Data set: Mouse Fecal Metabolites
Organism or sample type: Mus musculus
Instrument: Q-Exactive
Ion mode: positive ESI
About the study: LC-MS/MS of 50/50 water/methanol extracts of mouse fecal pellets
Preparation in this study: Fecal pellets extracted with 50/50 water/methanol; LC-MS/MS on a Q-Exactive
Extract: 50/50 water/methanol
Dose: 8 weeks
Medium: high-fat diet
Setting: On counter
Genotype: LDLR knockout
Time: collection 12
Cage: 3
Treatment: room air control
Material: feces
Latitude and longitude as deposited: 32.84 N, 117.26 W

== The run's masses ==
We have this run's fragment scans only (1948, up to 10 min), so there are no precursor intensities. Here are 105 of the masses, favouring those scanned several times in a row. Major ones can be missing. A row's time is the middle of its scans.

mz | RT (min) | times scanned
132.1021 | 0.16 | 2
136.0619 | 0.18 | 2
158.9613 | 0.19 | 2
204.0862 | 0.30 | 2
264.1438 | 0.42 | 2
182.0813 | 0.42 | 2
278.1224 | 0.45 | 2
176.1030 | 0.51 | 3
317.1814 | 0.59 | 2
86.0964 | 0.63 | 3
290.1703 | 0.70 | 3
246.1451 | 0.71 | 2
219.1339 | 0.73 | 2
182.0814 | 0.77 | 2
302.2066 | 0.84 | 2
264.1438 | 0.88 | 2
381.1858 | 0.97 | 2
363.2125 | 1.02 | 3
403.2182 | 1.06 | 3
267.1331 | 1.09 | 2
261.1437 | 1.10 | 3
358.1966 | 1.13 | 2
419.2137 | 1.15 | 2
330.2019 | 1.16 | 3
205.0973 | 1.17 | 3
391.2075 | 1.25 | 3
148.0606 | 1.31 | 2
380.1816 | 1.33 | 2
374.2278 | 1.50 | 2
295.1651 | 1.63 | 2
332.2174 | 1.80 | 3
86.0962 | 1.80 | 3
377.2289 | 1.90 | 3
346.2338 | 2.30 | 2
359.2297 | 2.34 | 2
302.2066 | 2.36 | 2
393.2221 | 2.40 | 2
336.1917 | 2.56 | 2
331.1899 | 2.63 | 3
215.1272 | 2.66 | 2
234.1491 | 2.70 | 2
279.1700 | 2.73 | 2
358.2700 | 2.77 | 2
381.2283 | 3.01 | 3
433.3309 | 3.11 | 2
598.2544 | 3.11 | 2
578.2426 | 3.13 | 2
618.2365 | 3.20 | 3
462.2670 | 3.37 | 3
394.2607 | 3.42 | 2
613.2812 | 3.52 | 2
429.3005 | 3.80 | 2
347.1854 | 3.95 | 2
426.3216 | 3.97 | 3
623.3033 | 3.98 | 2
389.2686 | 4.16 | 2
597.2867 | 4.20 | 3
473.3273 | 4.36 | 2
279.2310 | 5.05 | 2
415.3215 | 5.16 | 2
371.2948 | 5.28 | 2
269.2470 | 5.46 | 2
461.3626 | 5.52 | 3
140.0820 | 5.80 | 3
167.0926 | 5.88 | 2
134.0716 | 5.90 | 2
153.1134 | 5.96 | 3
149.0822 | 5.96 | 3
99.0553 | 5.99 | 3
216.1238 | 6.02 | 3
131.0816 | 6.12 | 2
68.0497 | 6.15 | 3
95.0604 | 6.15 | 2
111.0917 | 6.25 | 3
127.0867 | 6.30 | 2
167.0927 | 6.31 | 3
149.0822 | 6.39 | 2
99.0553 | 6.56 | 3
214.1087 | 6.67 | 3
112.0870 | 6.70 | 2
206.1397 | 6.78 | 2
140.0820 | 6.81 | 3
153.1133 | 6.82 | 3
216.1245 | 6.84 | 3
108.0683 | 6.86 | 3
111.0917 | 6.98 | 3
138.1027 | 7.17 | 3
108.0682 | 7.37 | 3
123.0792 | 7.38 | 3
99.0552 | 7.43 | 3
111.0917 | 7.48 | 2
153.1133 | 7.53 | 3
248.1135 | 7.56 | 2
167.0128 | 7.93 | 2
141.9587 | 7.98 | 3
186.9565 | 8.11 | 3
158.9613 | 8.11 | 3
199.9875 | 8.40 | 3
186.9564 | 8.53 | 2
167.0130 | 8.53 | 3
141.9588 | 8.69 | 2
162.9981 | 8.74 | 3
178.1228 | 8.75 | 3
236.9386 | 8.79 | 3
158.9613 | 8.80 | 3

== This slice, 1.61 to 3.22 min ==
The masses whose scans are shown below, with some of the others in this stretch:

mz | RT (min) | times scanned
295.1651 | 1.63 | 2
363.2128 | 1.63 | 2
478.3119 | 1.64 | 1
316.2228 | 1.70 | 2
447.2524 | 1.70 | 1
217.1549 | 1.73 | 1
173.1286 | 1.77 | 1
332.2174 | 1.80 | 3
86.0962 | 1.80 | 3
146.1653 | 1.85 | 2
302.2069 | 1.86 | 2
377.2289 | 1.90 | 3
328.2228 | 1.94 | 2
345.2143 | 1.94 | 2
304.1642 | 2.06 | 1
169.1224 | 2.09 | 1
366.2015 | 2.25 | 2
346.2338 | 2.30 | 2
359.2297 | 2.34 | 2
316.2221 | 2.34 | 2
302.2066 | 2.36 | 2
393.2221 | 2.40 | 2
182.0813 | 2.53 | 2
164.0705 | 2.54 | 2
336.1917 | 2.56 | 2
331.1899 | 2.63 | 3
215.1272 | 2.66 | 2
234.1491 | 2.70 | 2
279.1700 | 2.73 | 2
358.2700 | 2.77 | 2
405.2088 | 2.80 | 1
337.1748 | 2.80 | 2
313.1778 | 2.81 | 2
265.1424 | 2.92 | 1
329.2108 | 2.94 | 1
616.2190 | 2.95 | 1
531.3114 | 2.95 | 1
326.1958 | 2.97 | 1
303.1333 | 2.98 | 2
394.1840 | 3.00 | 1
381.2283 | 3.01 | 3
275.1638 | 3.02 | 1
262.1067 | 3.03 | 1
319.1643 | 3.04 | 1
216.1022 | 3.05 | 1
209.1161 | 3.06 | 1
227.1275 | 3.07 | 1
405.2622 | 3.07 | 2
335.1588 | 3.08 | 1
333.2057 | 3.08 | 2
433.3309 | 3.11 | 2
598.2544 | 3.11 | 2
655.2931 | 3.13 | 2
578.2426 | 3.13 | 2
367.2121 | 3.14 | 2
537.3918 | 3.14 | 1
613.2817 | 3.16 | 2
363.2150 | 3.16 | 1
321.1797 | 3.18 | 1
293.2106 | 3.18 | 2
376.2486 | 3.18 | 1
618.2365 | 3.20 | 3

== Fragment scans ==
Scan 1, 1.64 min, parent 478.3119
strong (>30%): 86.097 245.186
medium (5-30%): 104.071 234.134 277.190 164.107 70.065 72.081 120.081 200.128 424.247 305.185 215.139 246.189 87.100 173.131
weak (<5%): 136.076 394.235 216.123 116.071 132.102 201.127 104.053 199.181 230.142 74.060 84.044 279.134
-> Low-mass fragments fit 120.081 C8H10N+, 104.071 C4H10NO2+, 86.097 C5H12N+, 72.081 C4H10N+, 70.065 C4H8N+. Commonly read as 86.097 (leucine or isoleucine immonium), though other structures fit.

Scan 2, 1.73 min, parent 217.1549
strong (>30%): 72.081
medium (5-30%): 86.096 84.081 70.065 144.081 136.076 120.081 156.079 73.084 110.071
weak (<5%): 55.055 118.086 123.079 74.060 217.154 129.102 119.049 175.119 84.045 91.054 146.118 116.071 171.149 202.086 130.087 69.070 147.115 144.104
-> Likely formula C10H20N2O3 ([M+H]+, ion C10H21N2O3+). Confidence 0.98. Likely class: Carboxylic acids and derivatives.
Peak assignments: m/z 217.154 C10H21N2O3+ (precursor); m/z 136.076 C8H10NO+; m/z 120.081 C8H10N+; m/z 118.086 C5H12NO2+; m/z 86.096 C5H12N+; m/z 84.081 C5H10N+; m/z 72.081 C4H10N+; m/z 70.065 C4H8N+; m/z 55.055 C4H7+

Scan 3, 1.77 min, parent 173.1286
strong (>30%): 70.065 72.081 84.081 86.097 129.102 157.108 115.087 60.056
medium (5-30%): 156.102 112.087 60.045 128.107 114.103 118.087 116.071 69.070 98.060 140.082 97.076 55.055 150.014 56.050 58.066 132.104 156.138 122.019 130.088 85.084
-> Ion formula C8H17N2O2+; adduct and structure open. Confidence 0.96. Likely class: Carboxylic acids and derivatives.
Peak assignments: m/z 156.102 C8H14NO2+; m/z 129.102 C6H13N2O+; m/z 128.107 C7H14NO+; m/z 118.087 C5H12NO2+; m/z 116.071 C5H10NO2+; m/z 115.087 C5H11N2O+; m/z 98.060 C5H8NO+; m/z 97.076 C5H9N2+; m/z 86.097 C5H12N+; m/z 84.081 C5H10N+; m/z 72.081 C4H10N+; m/z 70.065 C4H8N+; m/z 69.070 C5H9+; m/z 60.045 C2H6NO+; m/z 58.066 C3H8N+; m/z 56.050 C3H6N+; m/z 55.055 C4H7+

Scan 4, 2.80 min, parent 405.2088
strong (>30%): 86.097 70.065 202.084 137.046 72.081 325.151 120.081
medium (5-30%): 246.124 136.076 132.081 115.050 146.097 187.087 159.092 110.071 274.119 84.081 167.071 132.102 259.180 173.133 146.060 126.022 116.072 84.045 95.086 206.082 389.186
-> Low-mass fragments fit 173.133 C13H17+, 159.092 C10H11N2+, 146.097 C10H12N+, 132.081 C9H10N+, 120.081 C8H10N+, 95.086 C7H11+, 86.097 C5H12N+, 84.081 C5H10N+, 84.045 C4H6NO+, 72.081 C4H10N+, 70.065 C4H8N+. Commonly read as 159.092 (tryptophan immonium), 120.081 (phenylalanine immonium), 86.097 (leucine or isoleucine immonium), though other structures fit.

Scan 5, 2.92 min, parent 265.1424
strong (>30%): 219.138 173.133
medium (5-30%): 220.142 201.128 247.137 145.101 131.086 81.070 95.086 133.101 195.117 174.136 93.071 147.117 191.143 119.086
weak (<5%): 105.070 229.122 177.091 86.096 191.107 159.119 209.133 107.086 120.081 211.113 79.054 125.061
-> Likely formula C15H20O4 ([M+H]+, ion C15H21O4+). Confidence 0.97.
Peak assignments: m/z 229.122 C15H17O2+; m/z 219.138 C14H19O2+; m/z 201.128 C14H17O+; m/z 191.143 C13H19O+; m/z 191.107 C12H15O2+; m/z 177.091 C11H13O2+; m/z 173.133 C13H17+; m/z 147.117 C11H15+; m/z 145.101 C11H13+; m/z 133.101 C10H13+; m/z 131.086 C10H11+; m/z 119.086 C9H11+; m/z 107.086 C8H11+; m/z 105.070 C8H9+; m/z 95.086 C7H11+; m/z 93.071 C7H9+; m/z 81.070 C6H9+
Chance of each structure for C15H20O4 [M+H]+: C=C1C(=O)OCC1CC=C(C)CC1CC(C)C(=O)O1 (22%); coriolopsin B, CC1(C)CC2=C(C(=O)O)C3CCC(C)(OC3=O)C2C1 (3%); something else (75%)

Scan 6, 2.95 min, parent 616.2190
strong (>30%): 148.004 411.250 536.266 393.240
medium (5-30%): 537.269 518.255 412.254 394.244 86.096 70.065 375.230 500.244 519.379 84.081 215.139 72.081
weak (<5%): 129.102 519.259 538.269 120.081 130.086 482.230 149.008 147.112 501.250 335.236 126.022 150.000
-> Likely formula C26H43NO10S2 ([M+Na]+, ion C26H43NNaO10S2+). Confidence 0.98. Likely class: Steroids and steroid derivatives.
Peak assignments: m/z 536.266 C26H43NNaO7S+; m/z 518.255 C26H41NNaO6S+; m/z 411.250 C24H36NaO4+; m/z 86.096 C5H12N+; m/z 84.081 C5H10N+; m/z 72.081 C4H10N+; m/z 70.065 C4H8N+
Chance of each structure for C26H43NO10S2 [M+Na]+: CC(CCC(=O)NCCS(=O)(=O)O)C1CCC2C3C(=O)CC4CC(OS(=O)(=O)O)CCC4(C)C3CC(O)C12C (in silico) (7%); CC(CCC(=O)NCCS(=O)(=O)O)C1CCC2C3C(OS(=O)(=O)O)CC4CC(=O)CCC4(C)C3CC(O)C12C (in silico) (4%); something else (89%)

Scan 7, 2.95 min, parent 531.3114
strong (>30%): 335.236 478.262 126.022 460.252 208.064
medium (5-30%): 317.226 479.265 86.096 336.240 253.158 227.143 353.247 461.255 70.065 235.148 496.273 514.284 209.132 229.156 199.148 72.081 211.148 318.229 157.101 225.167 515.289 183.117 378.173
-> Likely formula C26H43NO7S ([M+NH4]+, ion C26H47N2O7S+). Confidence 0.95. Likely class: Steroids and steroid derivatives.
Peak assignments: m/z 514.284 C26H44NO7S+; m/z 496.273 C26H42NO6S+; m/z 478.262 C26H40NO5S+; m/z 460.252 C26H38NO4S+; m/z 229.156 C11H21N2O3+; m/z 227.143 C16H19O+; m/z 225.167 C14H25S+; m/z 211.148 C16H19+; m/z 208.064 C7H14NO4S+; m/z 199.148 C15H19+; m/z 183.117 C14H15+; m/z 157.101 C12H13+; m/z 126.022 C2H8NO3S+; m/z 86.096 C5H12N+; m/z 72.081 C4H10N+; m/z 70.065 C4H8N+
Chance of each structure for C26H43NO7S [M+NH4]+: 7-oxo-taurodeoxycholate, CC(CCC(=O)NCCS(=O)(=O)O)C1CCC2C3C(=O)CC4CC(O)CCC4(C)C3CC(O)C12C (44%); something else (56%)

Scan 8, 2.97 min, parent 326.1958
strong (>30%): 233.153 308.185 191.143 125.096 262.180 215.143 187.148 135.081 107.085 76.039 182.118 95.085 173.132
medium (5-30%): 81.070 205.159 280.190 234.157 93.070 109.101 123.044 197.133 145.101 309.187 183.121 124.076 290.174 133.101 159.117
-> Ion formula C17H28NO5+; adduct and structure open. Confidence 0.98.
Peak assignments: m/z 308.185 C17H26NO4+; m/z 290.174 C17H24NO3+; m/z 280.190 C16H26NO3+; m/z 262.180 C16H24NO2+; m/z 233.153 C15H21O2+; m/z 215.143 C15H19O+; m/z 205.159 C14H21O+; m/z 197.133 C15H17+; m/z 191.143 C13H19O+; m/z 187.148 C14H19+; m/z 182.118 C10H16NO2+; m/z 173.132 C13H17+; m/z 159.117 C12H15+; m/z 145.101 C11H13+; m/z 135.081 C9H11O+; m/z 133.101 C10H13+; m/z 125.096 C8H13O+; m/z 124.076 C7H10NO+; m/z 123.044 C7H7O2+; m/z 109.101 C8H13+; m/z 107.085 C8H11+; m/z 95.085 C7H11+; m/z 93.070 C7H9+; m/z 81.070 C6H9+; m/z 76.039 C2H6NO2+

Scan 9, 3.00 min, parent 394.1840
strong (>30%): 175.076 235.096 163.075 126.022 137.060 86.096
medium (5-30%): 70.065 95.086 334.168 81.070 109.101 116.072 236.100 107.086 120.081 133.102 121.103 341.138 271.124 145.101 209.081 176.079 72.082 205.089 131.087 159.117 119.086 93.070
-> Ion formula C18H29NNaO7+; adduct and structure open. This ion alone may not settle the call. Confidence 0.91.
Peak assignments: m/z 235.096 C13H15O4+; m/z 209.081 C11H13O4+; m/z 205.089 C15H11N+•; m/z 175.076 C11H11O2+; m/z 163.075 C10H11O2+; m/z 159.117 C12H15+; m/z 145.101 C11H13+; m/z 137.060 C8H9O2+; m/z 133.102 C10H13+; m/z 120.081 C8H10N+; m/z 119.086 C9H11+; m/z 109.101 C8H13+; m/z 107.086 C8H11+; m/z 95.086 C7H11+; m/z 93.070 C7H9+; m/z 86.096 C5H12N+; m/z 81.070 C6H9+; m/z 72.082 C4H10N+; m/z 70.065 C4H8N+

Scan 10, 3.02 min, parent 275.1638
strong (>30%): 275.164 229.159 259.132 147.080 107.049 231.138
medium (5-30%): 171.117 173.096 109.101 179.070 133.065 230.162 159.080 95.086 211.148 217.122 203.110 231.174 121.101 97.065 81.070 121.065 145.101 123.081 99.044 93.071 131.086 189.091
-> Ion formula C17H23O3+; adduct and structure open. Confidence 1.00.
Peak assignments: m/z 275.164 C17H23O3+ (precursor); m/z 259.132 C16H19O3+; m/z 231.174 C16H23O+; m/z 231.138 C15H19O2+; m/z 229.159 C16H21O+; m/z 217.122 C14H17O2+; m/z 211.148 C16H19+; m/z 189.091 C12H13O2+; m/z 179.070 C10H11O3+; m/z 173.096 C12H13O+; m/z 171.117 C13H15+; m/z 159.080 C11H11O+; m/z 147.080 C10H11O+; m/z 145.101 C11H13+; m/z 133.065 C9H9O+; m/z 131.086 C10H11+; m/z 123.081 C8H11O+; m/z 121.101 C9H13+; m/z 121.065 C8H9O+; m/z 109.101 C8H13+; m/z 107.049 C7H7O+; m/z 99.044 C5H7O2+; m/z 97.065 C6H9O+; m/z 95.086 C7H11+; m/z 93.071 C7H9+; m/z 81.070 C6H9+

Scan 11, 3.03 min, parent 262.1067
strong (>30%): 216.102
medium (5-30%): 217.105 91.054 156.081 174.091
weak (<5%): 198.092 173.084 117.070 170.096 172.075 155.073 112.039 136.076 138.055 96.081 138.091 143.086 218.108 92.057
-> Likely formula C14H15NO4 ([M+H]+, ion C14H16NO4+). Confidence 0.97.
Peak assignments: m/z 216.102 C13H14NO2+; m/z 198.092 C13H12NO+; m/z 174.091 C11H12NO+; m/z 156.081 C11H10N+; m/z 91.054 C7H7+

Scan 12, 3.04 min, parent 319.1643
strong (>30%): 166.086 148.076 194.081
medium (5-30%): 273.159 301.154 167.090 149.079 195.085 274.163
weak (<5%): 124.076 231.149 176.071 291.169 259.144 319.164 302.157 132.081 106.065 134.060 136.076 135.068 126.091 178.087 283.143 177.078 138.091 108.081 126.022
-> Likely formula C17H22N2O4 ([M+H]+, ion C17H23N2O4+). Confidence 0.96.
Peak assignments: m/z 319.164 C17H23N2O4+ (precursor); m/z 301.154 C17H21N2O3+; m/z 291.169 C16H23N2O3+; m/z 273.159 C16H21N2O2+; m/z 231.149 C14H19N2O+; m/z 194.081 C10H12NO3+; m/z 176.071 C10H10NO2+; m/z 166.086 C9H12NO2+; m/z 148.076 C9H10NO+; m/z 124.076 C7H10NO+

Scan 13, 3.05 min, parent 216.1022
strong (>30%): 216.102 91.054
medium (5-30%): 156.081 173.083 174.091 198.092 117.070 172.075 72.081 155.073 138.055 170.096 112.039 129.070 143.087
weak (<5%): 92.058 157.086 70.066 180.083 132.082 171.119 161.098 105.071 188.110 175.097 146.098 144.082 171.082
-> Ion formula C13H14NO2+; adduct and structure open. Confidence 0.99.
Peak assignments: m/z 216.102 C13H14NO2+ (precursor); m/z 198.092 C13H12NO+; m/z 174.091 C11H12NO+; m/z 173.083 C11H11NO+•; m/z 172.075 C11H10NO+; m/z 170.096 C12H12N+; m/z 156.081 C11H10N+; m/z 155.073 C11H9N+•; m/z 138.055 C7H8NO2+; m/z 129.070 C10H9+; m/z 117.070 C9H9+; m/z 112.039 C5H6NO2+; m/z 105.071 C8H9+; m/z 91.054 C7H7+; m/z 70.066 C4H8N+

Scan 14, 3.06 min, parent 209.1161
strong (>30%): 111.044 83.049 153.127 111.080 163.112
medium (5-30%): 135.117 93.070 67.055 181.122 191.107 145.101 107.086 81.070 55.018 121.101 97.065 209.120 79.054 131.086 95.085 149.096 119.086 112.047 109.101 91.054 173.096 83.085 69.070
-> Ion formula C12H17O3+; adduct and structure open. Confidence 1.00.
Peak assignments: m/z 191.107 C12H15O2+; m/z 181.122 C11H17O2+; m/z 173.096 C12H13O+; m/z 163.112 C11H15O+; m/z 153.127 C10H17O+; m/z 149.096 C10H13O+; m/z 145.101 C11H13+; m/z 135.117 C10H15+; m/z 131.086 C10H11+; m/z 121.101 C9H13+; m/z 119.086 C9H11+; m/z 111.080 C7H11O+; m/z 111.044 C6H7O2+; m/z 109.101 C8H13+; m/z 107.086 C8H11+; m/z 97.065 C6H9O+; m/z 95.085 C7H11+; m/z 93.070 C7H9+; m/z 91.054 C7H7+; m/z 83.085 C6H11+; m/z 83.049 C5H7O+; m/z 81.070 C6H9+; m/z 79.054 C6H7+; m/z 69.070 C5H9+; m/z 67.055 C5H7+; m/z 55.018 C3H3O+

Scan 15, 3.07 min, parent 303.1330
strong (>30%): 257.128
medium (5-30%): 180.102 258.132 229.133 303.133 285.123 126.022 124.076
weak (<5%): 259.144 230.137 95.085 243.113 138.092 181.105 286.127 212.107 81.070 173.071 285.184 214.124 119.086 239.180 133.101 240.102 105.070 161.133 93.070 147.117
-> Ion formula C16H19N2O4+; adduct and structure open. Confidence 0.99.
Peak assignments: m/z 303.133 C16H19N2O4+ (precursor); m/z 285.123 C16H17N2O3+; m/z 257.128 C15H17N2O2+; m/z 229.133 C14H17N2O+; m/z 180.102 C10H14NO2+; m/z 124.076 C7H10NO+

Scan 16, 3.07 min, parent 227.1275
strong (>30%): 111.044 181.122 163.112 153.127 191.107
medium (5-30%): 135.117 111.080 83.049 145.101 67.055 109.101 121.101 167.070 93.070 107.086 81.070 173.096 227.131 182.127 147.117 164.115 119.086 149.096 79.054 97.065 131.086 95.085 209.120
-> Ion formula C12H19O4+; adduct and structure open. Confidence 1.00.
Peak assignments: m/z 191.107 C12H15O2+; m/z 181.122 C11H17O2+; m/z 173.096 C12H13O+; m/z 167.070 C9H11O3+; m/z 163.112 C11H15O+; m/z 153.127 C10H17O+; m/z 149.096 C10H13O+; m/z 147.117 C11H15+; m/z 145.101 C11H13+; m/z 135.117 C10H15+; m/z 131.086 C10H11+; m/z 121.101 C9H13+; m/z 119.086 C9H11+; m/z 111.080 C7H11O+; m/z 111.044 C6H7O2+; m/z 109.101 C8H13+; m/z 107.086 C8H11+; m/z 97.065 C6H9O+; m/z 95.085 C7H11+; m/z 93.070 C7H9+; m/z 83.049 C5H7O+; m/z 81.070 C6H9+; m/z 79.054 C6H7+; m/z 67.055 C5H7+

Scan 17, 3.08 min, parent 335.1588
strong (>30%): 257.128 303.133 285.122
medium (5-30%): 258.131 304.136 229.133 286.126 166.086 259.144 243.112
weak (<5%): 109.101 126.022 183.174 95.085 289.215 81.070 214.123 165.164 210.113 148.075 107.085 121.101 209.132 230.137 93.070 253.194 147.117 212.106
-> Likely formula C17H22N2O5 ([M+H]+, ion C17H23N2O5+). Confidence 0.97.
Peak assignments: m/z 303.133 C16H19N2O4+; m/z 285.122 C16H17N2O3+; m/z 259.144 C15H19N2O2+; m/z 257.128 C15H17N2O2+; m/z 243.112 C14H15N2O2+; m/z 229.133 C14H17N2O+; m/z 166.086 C9H12NO2+; m/z 109.101 C8H13+

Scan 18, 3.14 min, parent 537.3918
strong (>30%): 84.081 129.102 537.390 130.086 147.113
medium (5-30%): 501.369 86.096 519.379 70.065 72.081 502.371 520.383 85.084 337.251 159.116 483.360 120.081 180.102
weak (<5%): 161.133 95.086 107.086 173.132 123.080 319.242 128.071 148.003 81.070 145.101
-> Likely formula C30H52N2O6 ([M+H]+, ion C30H53N2O6+). Confidence 0.98. Likely class: Steroids and steroid derivatives.
Peak assignments: m/z 537.390 C30H53N2O6+ (precursor); m/z 519.379 C30H51N2O5+; m/z 501.369 C30H49N2O4+; m/z 483.360 C30H47N2O3+; m/z 180.102 C10H14NO2+; m/z 173.132 C13H17+; m/z 161.133 C12H17+; m/z 159.116 C12H15+; m/z 147.113 C6H15N2O2+; m/z 130.086 C6H12NO2+; m/z 129.102 C6H13N2O+; m/z 120.081 C8H10N+; m/z 107.086 C8H11+; m/z 95.086 C7H11+; m/z 86.096 C5H12N+; m/z 84.081 C5H10N+; m/z 72.081 C4H10N+; m/z 70.065 C4H8N+
Chance of each structure for C30H52N2O6 [M+H]+: Lys-bMCA, CC(CCC(=O)NC(CCCCN)C(=O)O)C1CCC2C3C(O)C(O)C4CC(O)CCC4(C)C3CCC12C (in silico) (7%); Lys-CA, CC(CCC(=O)NC(CCCCN)C(=O)O)C1CCC2C3C(O)CC4CC(O)CCC4(C)C3CC(O)C12C (5%); something else (88%)

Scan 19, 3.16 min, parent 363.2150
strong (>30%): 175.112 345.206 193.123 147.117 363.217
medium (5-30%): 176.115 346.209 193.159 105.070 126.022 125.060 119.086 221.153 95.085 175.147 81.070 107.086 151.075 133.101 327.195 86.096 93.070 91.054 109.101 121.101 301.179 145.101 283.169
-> Ion formula C21H31O5+; adduct and structure open. Confidence 1.00.
Peak assignments: m/z 363.217 C21H31O5+ (precursor); m/z 345.206 C21H29O4+; m/z 327.195 C21H27O3+; m/z 301.179 C19H25O3+; m/z 283.169 C19H23O2+; m/z 221.153 C14H21O2+; m/z 193.159 C13H21O+; m/z 193.123 C12H17O2+; m/z 175.147 C13H19+; m/z 175.112 C12H15O+; m/z 151.075 C9H11O2+; m/z 147.117 C11H15+; m/z 145.101 C11H13+; m/z 133.101 C10H13+; m/z 125.060 C7H9O2+; m/z 121.101 C9H13+; m/z 119.086 C9H11+; m/z 109.101 C8H13+; m/z 107.086 C8H11+; m/z 105.070 C8H9+; m/z 95.085 C7H11+; m/z 93.070 C7H9+; m/z 91.054 C7H7+; m/z 81.070 C6H9+
Chance of each structure for C21H30O5 [M+H]+: Poststerone, CC(=O)C1CCC2(O)C3=CC(=O)C4CC(O)C(O)CC4(C)C3CCC12C (12%); Chaetopenoid D, CCC(C=CC=CC(=O)OC1C=CC2=CC(O)C(O)CC2(C)C1C)CO (11%); something else (77%)

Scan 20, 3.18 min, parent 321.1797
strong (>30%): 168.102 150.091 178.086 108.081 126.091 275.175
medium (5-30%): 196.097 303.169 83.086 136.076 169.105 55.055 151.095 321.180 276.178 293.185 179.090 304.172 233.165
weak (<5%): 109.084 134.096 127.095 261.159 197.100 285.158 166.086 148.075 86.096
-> Likely formula C17H24N2O4 ([M+H]+, ion C17H25N2O4+). Confidence 0.92.
Peak assignments: m/z 321.180 C17H25N2O4+ (precursor); m/z 303.169 C17H23N2O3+; m/z 293.185 C16H25N2O3+; m/z 275.175 C16H23N2O2+; m/z 233.165 C14H21N2O+; m/z 196.097 C10H14NO3+; m/z 178.086 C10H12NO2+; m/z 168.102 C9H14NO2+; m/z 150.091 C9H12NO+; m/z 136.076 C8H10NO+; m/z 134.096 C9H12N+; m/z 126.091 C7H12NO+; m/z 108.081 C7H10N+; m/z 83.086 C6H11+; m/z 55.055 C4H7+

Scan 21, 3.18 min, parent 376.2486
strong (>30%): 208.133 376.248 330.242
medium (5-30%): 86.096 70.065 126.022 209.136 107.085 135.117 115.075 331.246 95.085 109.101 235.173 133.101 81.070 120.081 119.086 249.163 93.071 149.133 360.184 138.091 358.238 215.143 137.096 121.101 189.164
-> Likely formula C22H33NO4 ([M+H]+, ion C22H34NO4+). Confidence 0.87.
Peak assignments: m/z 376.248 C22H34NO4+ (precursor); m/z 358.238 C22H32NO3+; m/z 330.242 C21H32NO2+; m/z 249.163 C19H21+; m/z 215.143 C15H19O+; m/z 208.133 C12H18NO2+; m/z 189.164 C14H21+; m/z 149.133 C11H17+; m/z 138.091 C8H12NO+; m/z 137.096 C9H13O+; m/z 135.117 C10H15+; m/z 133.101 C10H13+; m/z 121.101 C9H13+; m/z 120.081 C8H10N+; m/z 119.086 C9H11+; m/z 115.075 C6H11O2+; m/z 109.101 C8H13+; m/z 107.085 C8H11+; m/z 95.085 C7H11+; m/z 93.071 C7H9+; m/z 86.096 C5H12N+; m/z 81.070 C6H9+; m/z 70.065 C4H8N+
Chance of each structure for C22H33NO4 [M+H]+: CC1(C(=O)O)CCCC2(C)C1CCC1(C)C3=C(CCC12)CN(CCO)C3=O (in silico) (12%); CC1(C(=O)O)CCCC2(C)C1CCC1(C)C3=C(CCC12)C(=O)N(CCO)C3 (in silico) (3%); something else (85%)

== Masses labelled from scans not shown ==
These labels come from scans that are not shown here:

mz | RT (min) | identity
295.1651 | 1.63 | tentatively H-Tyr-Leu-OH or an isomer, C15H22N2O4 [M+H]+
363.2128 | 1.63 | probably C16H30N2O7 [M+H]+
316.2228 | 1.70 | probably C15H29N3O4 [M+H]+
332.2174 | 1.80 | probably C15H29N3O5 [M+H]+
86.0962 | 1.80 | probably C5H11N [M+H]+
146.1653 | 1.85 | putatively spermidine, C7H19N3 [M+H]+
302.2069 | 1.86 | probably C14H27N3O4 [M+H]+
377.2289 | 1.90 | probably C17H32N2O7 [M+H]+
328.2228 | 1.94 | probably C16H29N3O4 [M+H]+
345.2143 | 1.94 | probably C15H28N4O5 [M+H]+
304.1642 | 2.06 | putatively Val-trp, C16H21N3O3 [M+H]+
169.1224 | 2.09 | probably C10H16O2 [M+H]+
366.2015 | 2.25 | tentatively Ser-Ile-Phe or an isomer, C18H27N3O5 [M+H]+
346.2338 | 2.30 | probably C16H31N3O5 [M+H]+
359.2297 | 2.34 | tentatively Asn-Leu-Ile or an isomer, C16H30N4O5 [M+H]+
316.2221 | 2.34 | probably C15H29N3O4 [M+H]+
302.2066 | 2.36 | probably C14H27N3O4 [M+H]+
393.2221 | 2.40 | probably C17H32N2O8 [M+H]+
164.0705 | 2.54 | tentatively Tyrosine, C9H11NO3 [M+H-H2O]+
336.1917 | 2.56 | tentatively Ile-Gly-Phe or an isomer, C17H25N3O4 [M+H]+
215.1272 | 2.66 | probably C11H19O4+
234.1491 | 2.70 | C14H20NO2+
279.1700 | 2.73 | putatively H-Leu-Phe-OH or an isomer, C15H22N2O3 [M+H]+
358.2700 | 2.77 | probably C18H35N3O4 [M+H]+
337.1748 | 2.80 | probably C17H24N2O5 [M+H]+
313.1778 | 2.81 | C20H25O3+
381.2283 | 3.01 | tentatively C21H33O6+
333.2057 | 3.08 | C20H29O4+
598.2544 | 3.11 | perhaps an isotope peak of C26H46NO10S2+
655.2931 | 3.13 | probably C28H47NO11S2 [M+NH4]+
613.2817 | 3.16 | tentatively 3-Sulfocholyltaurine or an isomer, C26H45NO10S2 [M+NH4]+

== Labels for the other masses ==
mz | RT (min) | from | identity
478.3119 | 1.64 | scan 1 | not assigned
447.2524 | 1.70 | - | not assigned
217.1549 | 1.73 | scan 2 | probably C10H20N2O3 [M+H]+
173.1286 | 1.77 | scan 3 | C8H17N2O2+
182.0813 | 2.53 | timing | probably [M+H]+ of the molecule that gives 164.0705 (tentatively Tyrosine)
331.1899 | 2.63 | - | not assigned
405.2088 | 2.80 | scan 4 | not assigned
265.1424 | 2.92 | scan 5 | probably C15H20O4 [M+H]+
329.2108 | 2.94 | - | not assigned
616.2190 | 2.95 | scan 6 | probably C26H43NO10S2 [M+Na]+
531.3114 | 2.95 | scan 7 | probably C26H43NO7S [M+NH4]+
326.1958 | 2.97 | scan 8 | C17H28NO5+
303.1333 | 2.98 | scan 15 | C16H19N2O4+
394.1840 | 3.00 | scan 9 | probably C18H29NNaO7+
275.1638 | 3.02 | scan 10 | C17H23O3+
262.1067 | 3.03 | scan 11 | probably C14H15NO4 [M+H]+
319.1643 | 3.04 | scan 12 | probably C17H22N2O4 [M+H]+
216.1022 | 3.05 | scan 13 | C13H14NO2+
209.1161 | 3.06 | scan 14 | C12H17O3+
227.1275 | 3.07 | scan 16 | C12H19O4+
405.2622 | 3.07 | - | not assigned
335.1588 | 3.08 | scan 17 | probably C17H22N2O5 [M+H]+
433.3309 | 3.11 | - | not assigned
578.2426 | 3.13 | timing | probably [M+H-H2O]+ of the molecule that gives 613.2817 (tentatively 3-Sulfocholyltaurine or an isomer)
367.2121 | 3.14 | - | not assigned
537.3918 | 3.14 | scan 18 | probably C30H52N2O6 [M+H]+
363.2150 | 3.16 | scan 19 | C21H31O5+
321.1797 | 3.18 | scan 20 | probably C17H24N2O4 [M+H]+
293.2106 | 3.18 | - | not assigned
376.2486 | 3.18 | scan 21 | probably C22H33NO4 [M+H]+
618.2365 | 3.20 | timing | probably [M+Na]+ of the molecule that gives 613.2817 (tentatively 3-Sulfocholyltaurine or an isomer)

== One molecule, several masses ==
- At 2.54 min, 2 masses probably come from one molecule, tentatively Tyrosine (C9H11NO3): 164.0705 [M+H-H2O]+ and 182.0813 [M+H]+.
- At 3.16 min, 3 masses probably come from one molecule, tentatively 3-Sulfocholyltaurine or an isomer (C26H45NO10S2): 613.2817 [M+NH4]+, 618.2365 [M+Na]+ and 578.2426 [M+H-H2O]+.